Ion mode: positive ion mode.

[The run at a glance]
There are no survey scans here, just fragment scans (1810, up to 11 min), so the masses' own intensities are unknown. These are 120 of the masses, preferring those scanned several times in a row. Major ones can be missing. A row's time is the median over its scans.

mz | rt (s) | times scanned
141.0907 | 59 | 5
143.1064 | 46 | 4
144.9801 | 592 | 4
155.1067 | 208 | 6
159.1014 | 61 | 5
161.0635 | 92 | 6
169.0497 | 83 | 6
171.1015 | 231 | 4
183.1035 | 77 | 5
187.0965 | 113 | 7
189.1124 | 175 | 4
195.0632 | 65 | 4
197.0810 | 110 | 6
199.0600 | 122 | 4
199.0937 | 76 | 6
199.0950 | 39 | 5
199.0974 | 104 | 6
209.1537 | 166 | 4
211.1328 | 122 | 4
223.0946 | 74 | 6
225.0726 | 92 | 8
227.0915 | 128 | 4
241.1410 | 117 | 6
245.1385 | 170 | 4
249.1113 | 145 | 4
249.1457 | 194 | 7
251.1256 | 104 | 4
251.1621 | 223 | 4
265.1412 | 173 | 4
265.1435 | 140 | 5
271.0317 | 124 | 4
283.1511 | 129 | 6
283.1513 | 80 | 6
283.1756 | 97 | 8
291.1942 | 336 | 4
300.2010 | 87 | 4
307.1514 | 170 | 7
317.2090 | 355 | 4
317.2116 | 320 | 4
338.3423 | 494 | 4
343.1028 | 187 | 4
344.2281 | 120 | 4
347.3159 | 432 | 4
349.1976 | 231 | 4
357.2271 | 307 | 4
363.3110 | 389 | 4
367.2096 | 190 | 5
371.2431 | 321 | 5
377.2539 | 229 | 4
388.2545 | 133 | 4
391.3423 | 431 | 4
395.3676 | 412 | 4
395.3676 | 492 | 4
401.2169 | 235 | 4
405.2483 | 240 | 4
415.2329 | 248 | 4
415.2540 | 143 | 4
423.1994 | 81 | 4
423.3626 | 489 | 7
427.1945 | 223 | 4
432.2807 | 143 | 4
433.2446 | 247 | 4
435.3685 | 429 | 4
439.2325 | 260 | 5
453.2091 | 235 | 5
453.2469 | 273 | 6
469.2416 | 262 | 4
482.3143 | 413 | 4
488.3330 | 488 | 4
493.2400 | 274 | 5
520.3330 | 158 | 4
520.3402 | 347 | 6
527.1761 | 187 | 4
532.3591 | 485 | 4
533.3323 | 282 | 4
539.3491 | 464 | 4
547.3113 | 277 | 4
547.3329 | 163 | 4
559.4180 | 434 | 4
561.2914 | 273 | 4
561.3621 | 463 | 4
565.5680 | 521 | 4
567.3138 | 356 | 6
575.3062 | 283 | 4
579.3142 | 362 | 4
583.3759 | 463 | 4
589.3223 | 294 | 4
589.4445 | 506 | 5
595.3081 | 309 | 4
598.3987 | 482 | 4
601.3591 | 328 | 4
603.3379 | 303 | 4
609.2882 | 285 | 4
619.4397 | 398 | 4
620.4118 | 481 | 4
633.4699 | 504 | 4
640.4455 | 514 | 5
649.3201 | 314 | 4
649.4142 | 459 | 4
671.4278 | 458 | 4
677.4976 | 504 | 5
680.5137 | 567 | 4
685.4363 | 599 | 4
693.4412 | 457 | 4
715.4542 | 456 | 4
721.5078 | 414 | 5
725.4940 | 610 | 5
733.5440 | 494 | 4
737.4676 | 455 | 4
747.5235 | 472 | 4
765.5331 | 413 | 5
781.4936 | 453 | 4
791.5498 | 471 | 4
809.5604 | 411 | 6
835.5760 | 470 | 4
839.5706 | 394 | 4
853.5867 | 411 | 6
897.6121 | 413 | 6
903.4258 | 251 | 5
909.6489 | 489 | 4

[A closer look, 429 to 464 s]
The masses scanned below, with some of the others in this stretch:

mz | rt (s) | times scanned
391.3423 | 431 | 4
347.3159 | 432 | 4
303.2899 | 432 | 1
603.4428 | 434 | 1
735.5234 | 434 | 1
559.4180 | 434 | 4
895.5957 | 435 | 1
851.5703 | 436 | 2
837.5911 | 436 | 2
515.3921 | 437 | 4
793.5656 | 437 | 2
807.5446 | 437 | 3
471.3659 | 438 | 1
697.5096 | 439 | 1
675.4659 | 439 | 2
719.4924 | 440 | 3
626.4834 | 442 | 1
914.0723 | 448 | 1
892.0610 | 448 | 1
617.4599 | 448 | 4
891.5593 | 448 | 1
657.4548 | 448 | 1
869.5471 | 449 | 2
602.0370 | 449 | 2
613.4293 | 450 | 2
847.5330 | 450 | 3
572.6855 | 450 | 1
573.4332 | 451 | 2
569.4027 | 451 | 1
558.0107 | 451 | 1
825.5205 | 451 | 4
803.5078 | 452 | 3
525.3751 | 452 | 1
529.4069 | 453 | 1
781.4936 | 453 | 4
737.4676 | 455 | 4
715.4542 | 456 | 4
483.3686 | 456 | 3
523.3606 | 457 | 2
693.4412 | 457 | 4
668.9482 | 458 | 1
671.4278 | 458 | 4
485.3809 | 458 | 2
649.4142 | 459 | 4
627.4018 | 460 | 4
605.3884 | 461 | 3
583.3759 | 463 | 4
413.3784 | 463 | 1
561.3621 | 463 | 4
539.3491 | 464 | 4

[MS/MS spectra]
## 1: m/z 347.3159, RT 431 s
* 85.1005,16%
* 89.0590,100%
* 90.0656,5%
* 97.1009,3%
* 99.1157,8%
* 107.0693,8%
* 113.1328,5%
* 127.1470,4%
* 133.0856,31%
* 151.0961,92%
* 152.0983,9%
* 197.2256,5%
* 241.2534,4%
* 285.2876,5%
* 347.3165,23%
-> [M+H]+ of C20H42O4; probably 2-[2-(2-tetradecoxyethoxy)ethoxy]ethanol, CCCCCCCCCCCCCCOCCOCCOCCO or a near isomer. Likely class: Organooxygen compounds.
Peaks: 347.3165 precursor | 197.2256 C14H29+ loss of C6H14O4 | 151.0961 C6H15O4+ loss of C14H28 | 127.1470 C9H19+ | 113.1328 C8H17+ | 107.0693 C4H11O3+ | 99.1157 C7H15+ | 85.1005 C6H13+

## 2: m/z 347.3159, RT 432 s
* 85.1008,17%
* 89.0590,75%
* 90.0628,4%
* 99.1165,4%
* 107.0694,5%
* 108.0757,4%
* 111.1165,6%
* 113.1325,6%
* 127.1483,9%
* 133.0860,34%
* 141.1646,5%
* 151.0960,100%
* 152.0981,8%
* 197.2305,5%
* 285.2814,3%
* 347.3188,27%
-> [M+H]+ of C20H42O4; probably 2-[2-(2-tetradecoxyethoxy)ethoxy]ethanol, CCCCCCCCCCCCCCOCCOCCOCCO or a near isomer. Likely class: Organooxygen compounds.
Peaks: 347.3188 precursor | 151.0960 C6H15O4+ loss of C14H28 | 127.1483 C9H19+ | 113.1325 C8H17+ | 111.1165 C8H15+ | 107.0694 C4H11O3+ | 99.1165 C7H15+ | 85.1008 C6H13+

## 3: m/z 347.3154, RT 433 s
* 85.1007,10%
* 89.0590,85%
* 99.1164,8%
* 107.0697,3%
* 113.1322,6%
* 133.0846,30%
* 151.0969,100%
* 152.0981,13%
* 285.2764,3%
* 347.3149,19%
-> [M+H]+ of C20H42O4; probably 2-[2-(2-tetradecoxyethoxy)ethoxy]ethanol, CCCCCCCCCCCCCCOCCOCCOCCO or a near isomer. Likely class: Organooxygen compounds.
Peaks: 347.3149 precursor | 151.0969 C6H15O4+ loss of C14H28 | 113.1322 C8H17+ | 99.1164 C7H15+ | 85.1007 C6H13+

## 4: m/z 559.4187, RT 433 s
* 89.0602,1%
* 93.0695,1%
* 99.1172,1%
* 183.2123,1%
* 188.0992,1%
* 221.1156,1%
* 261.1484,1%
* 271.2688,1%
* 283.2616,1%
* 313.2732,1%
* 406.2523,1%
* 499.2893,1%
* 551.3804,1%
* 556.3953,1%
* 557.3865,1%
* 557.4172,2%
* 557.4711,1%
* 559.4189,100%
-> Tentative composition C29H60NaO8+. This scan alone may not settle the call.

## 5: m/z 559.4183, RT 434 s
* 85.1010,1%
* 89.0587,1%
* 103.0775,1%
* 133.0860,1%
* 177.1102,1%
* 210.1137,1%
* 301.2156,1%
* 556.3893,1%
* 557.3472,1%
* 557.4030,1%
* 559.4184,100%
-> Tentative composition C29H60NaO8+. This scan alone may not settle the call.

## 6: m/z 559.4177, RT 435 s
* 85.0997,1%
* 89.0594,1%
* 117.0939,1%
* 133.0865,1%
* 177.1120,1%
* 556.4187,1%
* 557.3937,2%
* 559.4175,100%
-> Tentative composition C29H60NaO8+. This scan alone may not settle the call.

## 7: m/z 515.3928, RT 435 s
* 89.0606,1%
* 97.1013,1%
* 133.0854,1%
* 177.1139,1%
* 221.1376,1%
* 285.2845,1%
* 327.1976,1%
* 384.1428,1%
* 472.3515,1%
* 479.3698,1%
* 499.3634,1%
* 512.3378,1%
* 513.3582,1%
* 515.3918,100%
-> Tentative composition C27H56NaO7+. This scan alone may not settle the call.

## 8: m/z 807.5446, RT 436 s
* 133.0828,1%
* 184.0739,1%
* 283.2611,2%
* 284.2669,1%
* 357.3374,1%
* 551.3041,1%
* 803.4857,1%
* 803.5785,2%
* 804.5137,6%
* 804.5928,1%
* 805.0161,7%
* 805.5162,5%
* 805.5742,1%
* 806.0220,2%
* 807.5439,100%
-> Tentative composition C40H80NaO14+. Another ion of the same compound would help confirm this.

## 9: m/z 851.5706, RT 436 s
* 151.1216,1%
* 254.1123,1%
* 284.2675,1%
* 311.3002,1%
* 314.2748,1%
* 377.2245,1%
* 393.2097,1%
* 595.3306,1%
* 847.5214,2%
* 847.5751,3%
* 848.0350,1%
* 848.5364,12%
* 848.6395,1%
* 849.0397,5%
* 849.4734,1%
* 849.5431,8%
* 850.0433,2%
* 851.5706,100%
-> Tentative composition C42H84NaO15+. Another ion of the same compound would help confirm this.

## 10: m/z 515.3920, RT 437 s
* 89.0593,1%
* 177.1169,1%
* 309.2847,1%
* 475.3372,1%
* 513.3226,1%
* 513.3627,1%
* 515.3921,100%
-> Tentative composition C27H56NaO7+. This scan alone may not settle the call.

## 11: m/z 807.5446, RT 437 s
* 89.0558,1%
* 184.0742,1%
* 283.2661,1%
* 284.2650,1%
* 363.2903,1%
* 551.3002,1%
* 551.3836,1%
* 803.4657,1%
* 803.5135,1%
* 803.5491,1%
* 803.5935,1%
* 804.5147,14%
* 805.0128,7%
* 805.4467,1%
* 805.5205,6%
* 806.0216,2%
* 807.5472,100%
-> Tentative composition C40H80NaO14+. Another ion of the same compound would help confirm this.

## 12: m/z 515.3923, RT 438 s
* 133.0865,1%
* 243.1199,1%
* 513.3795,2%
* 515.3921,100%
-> Tentative composition C27H56NaO7+. This scan alone may not settle the call.

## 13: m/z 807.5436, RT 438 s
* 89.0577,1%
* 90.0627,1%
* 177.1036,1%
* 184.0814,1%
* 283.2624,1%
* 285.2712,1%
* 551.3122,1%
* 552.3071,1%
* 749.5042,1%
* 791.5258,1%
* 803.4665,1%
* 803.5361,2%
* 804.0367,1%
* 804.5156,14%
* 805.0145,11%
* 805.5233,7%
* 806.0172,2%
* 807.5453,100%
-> Tentative composition C40H80NaO14+. Another ion of the same compound would help confirm this.

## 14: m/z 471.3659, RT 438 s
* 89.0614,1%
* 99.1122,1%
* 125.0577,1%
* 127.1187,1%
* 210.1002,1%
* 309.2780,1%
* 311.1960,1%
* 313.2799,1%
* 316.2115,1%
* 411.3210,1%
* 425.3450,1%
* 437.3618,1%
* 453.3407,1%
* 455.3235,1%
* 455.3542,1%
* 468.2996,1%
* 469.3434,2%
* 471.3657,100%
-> Tentative composition C27H51O6+. This scan alone may not settle the call.

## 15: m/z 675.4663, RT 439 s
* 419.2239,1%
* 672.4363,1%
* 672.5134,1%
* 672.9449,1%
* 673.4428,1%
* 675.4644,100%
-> Tentative composition C34H68NaO11+. This scan alone may not settle the call.

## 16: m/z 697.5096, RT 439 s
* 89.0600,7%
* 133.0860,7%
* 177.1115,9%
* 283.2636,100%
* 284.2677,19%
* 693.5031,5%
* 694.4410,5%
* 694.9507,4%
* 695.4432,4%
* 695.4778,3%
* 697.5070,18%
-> Tentative composition C36H73O12+. Another ion of the same compound would help confirm this.
Peaks: 697.5070 precursor | 283.2636 C18H35O2+ | 177.1115 C8H17O4+ | 133.0860 C6H13O3+ | 89.0600 C4H9O2+

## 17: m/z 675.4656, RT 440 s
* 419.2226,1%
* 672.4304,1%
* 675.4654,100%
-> Tentative composition C34H68NaO11+. Another ion of the same compound would help confirm this.
Peaks: 675.4654 precursor | 419.2226 C18H36NaO9+

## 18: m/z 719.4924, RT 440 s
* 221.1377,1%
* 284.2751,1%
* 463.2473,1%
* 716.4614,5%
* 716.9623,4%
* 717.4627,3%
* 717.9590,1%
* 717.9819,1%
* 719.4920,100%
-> Tentative composition C36H72NaO12+. This scan alone may not settle the call.

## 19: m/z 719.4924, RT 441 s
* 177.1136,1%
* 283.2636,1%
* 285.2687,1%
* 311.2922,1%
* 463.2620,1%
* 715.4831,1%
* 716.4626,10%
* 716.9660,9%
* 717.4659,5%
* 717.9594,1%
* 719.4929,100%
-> Tentative composition C36H72NaO12+. This scan alone may not settle the call.

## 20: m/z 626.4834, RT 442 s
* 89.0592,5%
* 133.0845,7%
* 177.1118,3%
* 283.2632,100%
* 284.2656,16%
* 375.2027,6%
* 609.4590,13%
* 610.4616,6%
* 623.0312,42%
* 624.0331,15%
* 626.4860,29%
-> Tentatively CCCCCCCCCCCCCCCC(=O)OCCOCCOCCOCCOCCOCCOCCOCCO or a related isomer (C32H64O10, [M+NH4]+). Likely class: Fatty Acyls.
Peaks: 626.4860 precursor | 609.4590 C32H65O10+ loss of NH3 | 283.2632 C18H35O2+ | 89.0592 C4H9O2+

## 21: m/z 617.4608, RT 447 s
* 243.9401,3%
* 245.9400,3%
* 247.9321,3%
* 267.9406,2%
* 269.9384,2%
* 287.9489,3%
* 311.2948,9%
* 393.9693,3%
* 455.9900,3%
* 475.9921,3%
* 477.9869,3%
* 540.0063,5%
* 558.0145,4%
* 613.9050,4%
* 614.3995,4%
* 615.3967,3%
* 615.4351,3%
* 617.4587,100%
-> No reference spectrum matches. No confident formula.

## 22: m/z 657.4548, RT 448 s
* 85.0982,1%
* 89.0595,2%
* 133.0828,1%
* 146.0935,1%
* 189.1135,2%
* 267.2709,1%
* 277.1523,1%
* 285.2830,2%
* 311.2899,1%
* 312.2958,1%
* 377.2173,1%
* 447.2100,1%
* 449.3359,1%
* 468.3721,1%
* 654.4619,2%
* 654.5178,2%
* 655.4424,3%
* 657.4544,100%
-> The ion is C34H66NaO10+. This scan alone may not settle the call.

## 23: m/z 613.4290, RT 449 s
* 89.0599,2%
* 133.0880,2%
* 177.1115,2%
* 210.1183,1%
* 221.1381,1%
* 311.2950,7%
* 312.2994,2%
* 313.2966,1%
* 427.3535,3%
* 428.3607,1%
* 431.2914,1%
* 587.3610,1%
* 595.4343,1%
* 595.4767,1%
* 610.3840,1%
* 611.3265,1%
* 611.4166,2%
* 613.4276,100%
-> The ion is C32H62NaO9+. This scan alone may not settle the call.

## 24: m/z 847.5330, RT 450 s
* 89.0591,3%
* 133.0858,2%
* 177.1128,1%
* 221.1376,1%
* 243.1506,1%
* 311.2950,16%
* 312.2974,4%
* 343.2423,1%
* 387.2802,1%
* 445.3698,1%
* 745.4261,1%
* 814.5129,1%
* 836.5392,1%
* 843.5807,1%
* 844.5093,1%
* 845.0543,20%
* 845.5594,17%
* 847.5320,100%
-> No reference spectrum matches. No confident formula. Fragments with one fitting formula: 133.0858 C6H13O3+, 89.0591 C4H9O2+.

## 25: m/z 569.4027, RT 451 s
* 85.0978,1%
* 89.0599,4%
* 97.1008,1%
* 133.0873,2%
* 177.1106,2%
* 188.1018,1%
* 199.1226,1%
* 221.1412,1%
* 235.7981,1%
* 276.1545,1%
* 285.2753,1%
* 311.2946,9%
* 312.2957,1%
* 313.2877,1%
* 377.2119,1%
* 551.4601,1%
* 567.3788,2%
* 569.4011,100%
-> Tentative composition C30H58NaO8+. This scan alone may not settle the call.

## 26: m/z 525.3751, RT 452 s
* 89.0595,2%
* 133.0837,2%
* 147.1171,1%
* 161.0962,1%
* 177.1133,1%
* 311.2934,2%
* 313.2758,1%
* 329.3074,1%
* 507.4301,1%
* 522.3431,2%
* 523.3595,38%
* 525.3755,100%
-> Likely formula C28H54O7 ([M+Na]+, ion C28H54NaO7+).

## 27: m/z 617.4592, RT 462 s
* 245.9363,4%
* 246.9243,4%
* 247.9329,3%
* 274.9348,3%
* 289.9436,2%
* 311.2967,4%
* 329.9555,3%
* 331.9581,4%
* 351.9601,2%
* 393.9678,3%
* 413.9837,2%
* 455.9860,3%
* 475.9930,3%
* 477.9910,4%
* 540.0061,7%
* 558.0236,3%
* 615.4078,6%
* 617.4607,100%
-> Tentative composition C32H66NaO9+. Another ion of the same compound would help confirm this.

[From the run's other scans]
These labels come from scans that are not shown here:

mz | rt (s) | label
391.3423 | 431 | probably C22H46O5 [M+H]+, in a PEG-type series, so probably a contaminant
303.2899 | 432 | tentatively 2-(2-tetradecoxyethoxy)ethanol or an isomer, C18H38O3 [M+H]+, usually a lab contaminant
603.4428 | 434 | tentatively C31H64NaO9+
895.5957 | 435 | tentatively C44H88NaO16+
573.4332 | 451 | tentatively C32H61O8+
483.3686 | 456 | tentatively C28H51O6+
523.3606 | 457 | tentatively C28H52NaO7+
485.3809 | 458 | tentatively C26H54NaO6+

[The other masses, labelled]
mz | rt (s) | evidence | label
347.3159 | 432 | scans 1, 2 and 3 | likely 2-[2-(2-tetradecoxyethoxy)ethoxy]ethanol or an isomer, C20H42O4 [M+H]+, usually a lab contaminant
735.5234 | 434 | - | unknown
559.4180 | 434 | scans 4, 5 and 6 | tentatively C29H60NaO8+
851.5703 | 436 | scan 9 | tentatively C42H84NaO15+
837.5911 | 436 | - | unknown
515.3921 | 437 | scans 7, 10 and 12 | tentatively C27H56NaO7+
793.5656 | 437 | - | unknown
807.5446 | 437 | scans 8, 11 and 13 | tentatively C40H80NaO14+
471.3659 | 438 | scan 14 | tentatively C27H51O6+
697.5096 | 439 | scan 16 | tentatively C36H73O12+
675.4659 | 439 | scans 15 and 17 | tentatively C34H68NaO11+
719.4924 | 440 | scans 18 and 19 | tentatively C36H72NaO12+
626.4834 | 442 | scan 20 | tentatively CCCCCCCCCCCCCCCC(=O)OCCOCCOCCOCCOCCOCCOCCOCCO or an isomer, C32H64O10 [M+NH4]+, usually a lab contaminant
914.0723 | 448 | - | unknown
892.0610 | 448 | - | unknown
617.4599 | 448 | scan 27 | tentatively C32H66NaO9+
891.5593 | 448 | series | probably a PEG-type polymer or detergent, in a series with steps of C2H4O
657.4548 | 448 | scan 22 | probably C34H66NaO10+
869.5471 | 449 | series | probably a PEG-type polymer or detergent, in a series with steps of C2H4O
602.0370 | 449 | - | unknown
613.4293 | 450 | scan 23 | probably C32H62NaO9+
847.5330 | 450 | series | probably a PEG-type polymer or detergent, in a series with steps of C2H4O
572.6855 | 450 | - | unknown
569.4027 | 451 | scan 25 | tentatively C30H58NaO8+
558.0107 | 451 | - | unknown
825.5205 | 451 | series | probably a PEG-type polymer or detergent, in a series with steps of C2H4O
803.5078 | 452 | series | probably a PEG-type polymer or detergent, in a series with steps of C2H4O
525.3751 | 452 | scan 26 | probably C28H54O7 [M+Na]+
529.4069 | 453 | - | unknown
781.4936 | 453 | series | probably a PEG-type polymer or detergent, in a series with steps of C2H4O
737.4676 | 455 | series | probably a PEG-type polymer or detergent, in a series with steps of C2H4O
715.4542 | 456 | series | probably a PEG-type polymer or detergent, in a series with steps of C2H4O
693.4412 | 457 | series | probably a PEG-type polymer or detergent, in a series with steps of C2H4O
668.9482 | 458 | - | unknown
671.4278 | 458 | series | probably a PEG-type polymer or detergent, in a series with steps of C2H4O
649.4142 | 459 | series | probably a PEG-type polymer or detergent, in a series with steps of C2H4O
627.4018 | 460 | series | probably a PEG-type polymer or detergent, in a series with steps of C2H4O
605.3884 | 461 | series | probably a PEG-type polymer or detergent, in a series with steps of C2H4O
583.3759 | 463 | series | probably a PEG-type polymer or detergent, in a series with steps of C2H4O
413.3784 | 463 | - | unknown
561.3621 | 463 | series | probably a PEG-type polymer or detergent, in a series with steps of C2H4O
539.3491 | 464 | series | probably a PEG-type polymer or detergent, in a series with steps of C2H4O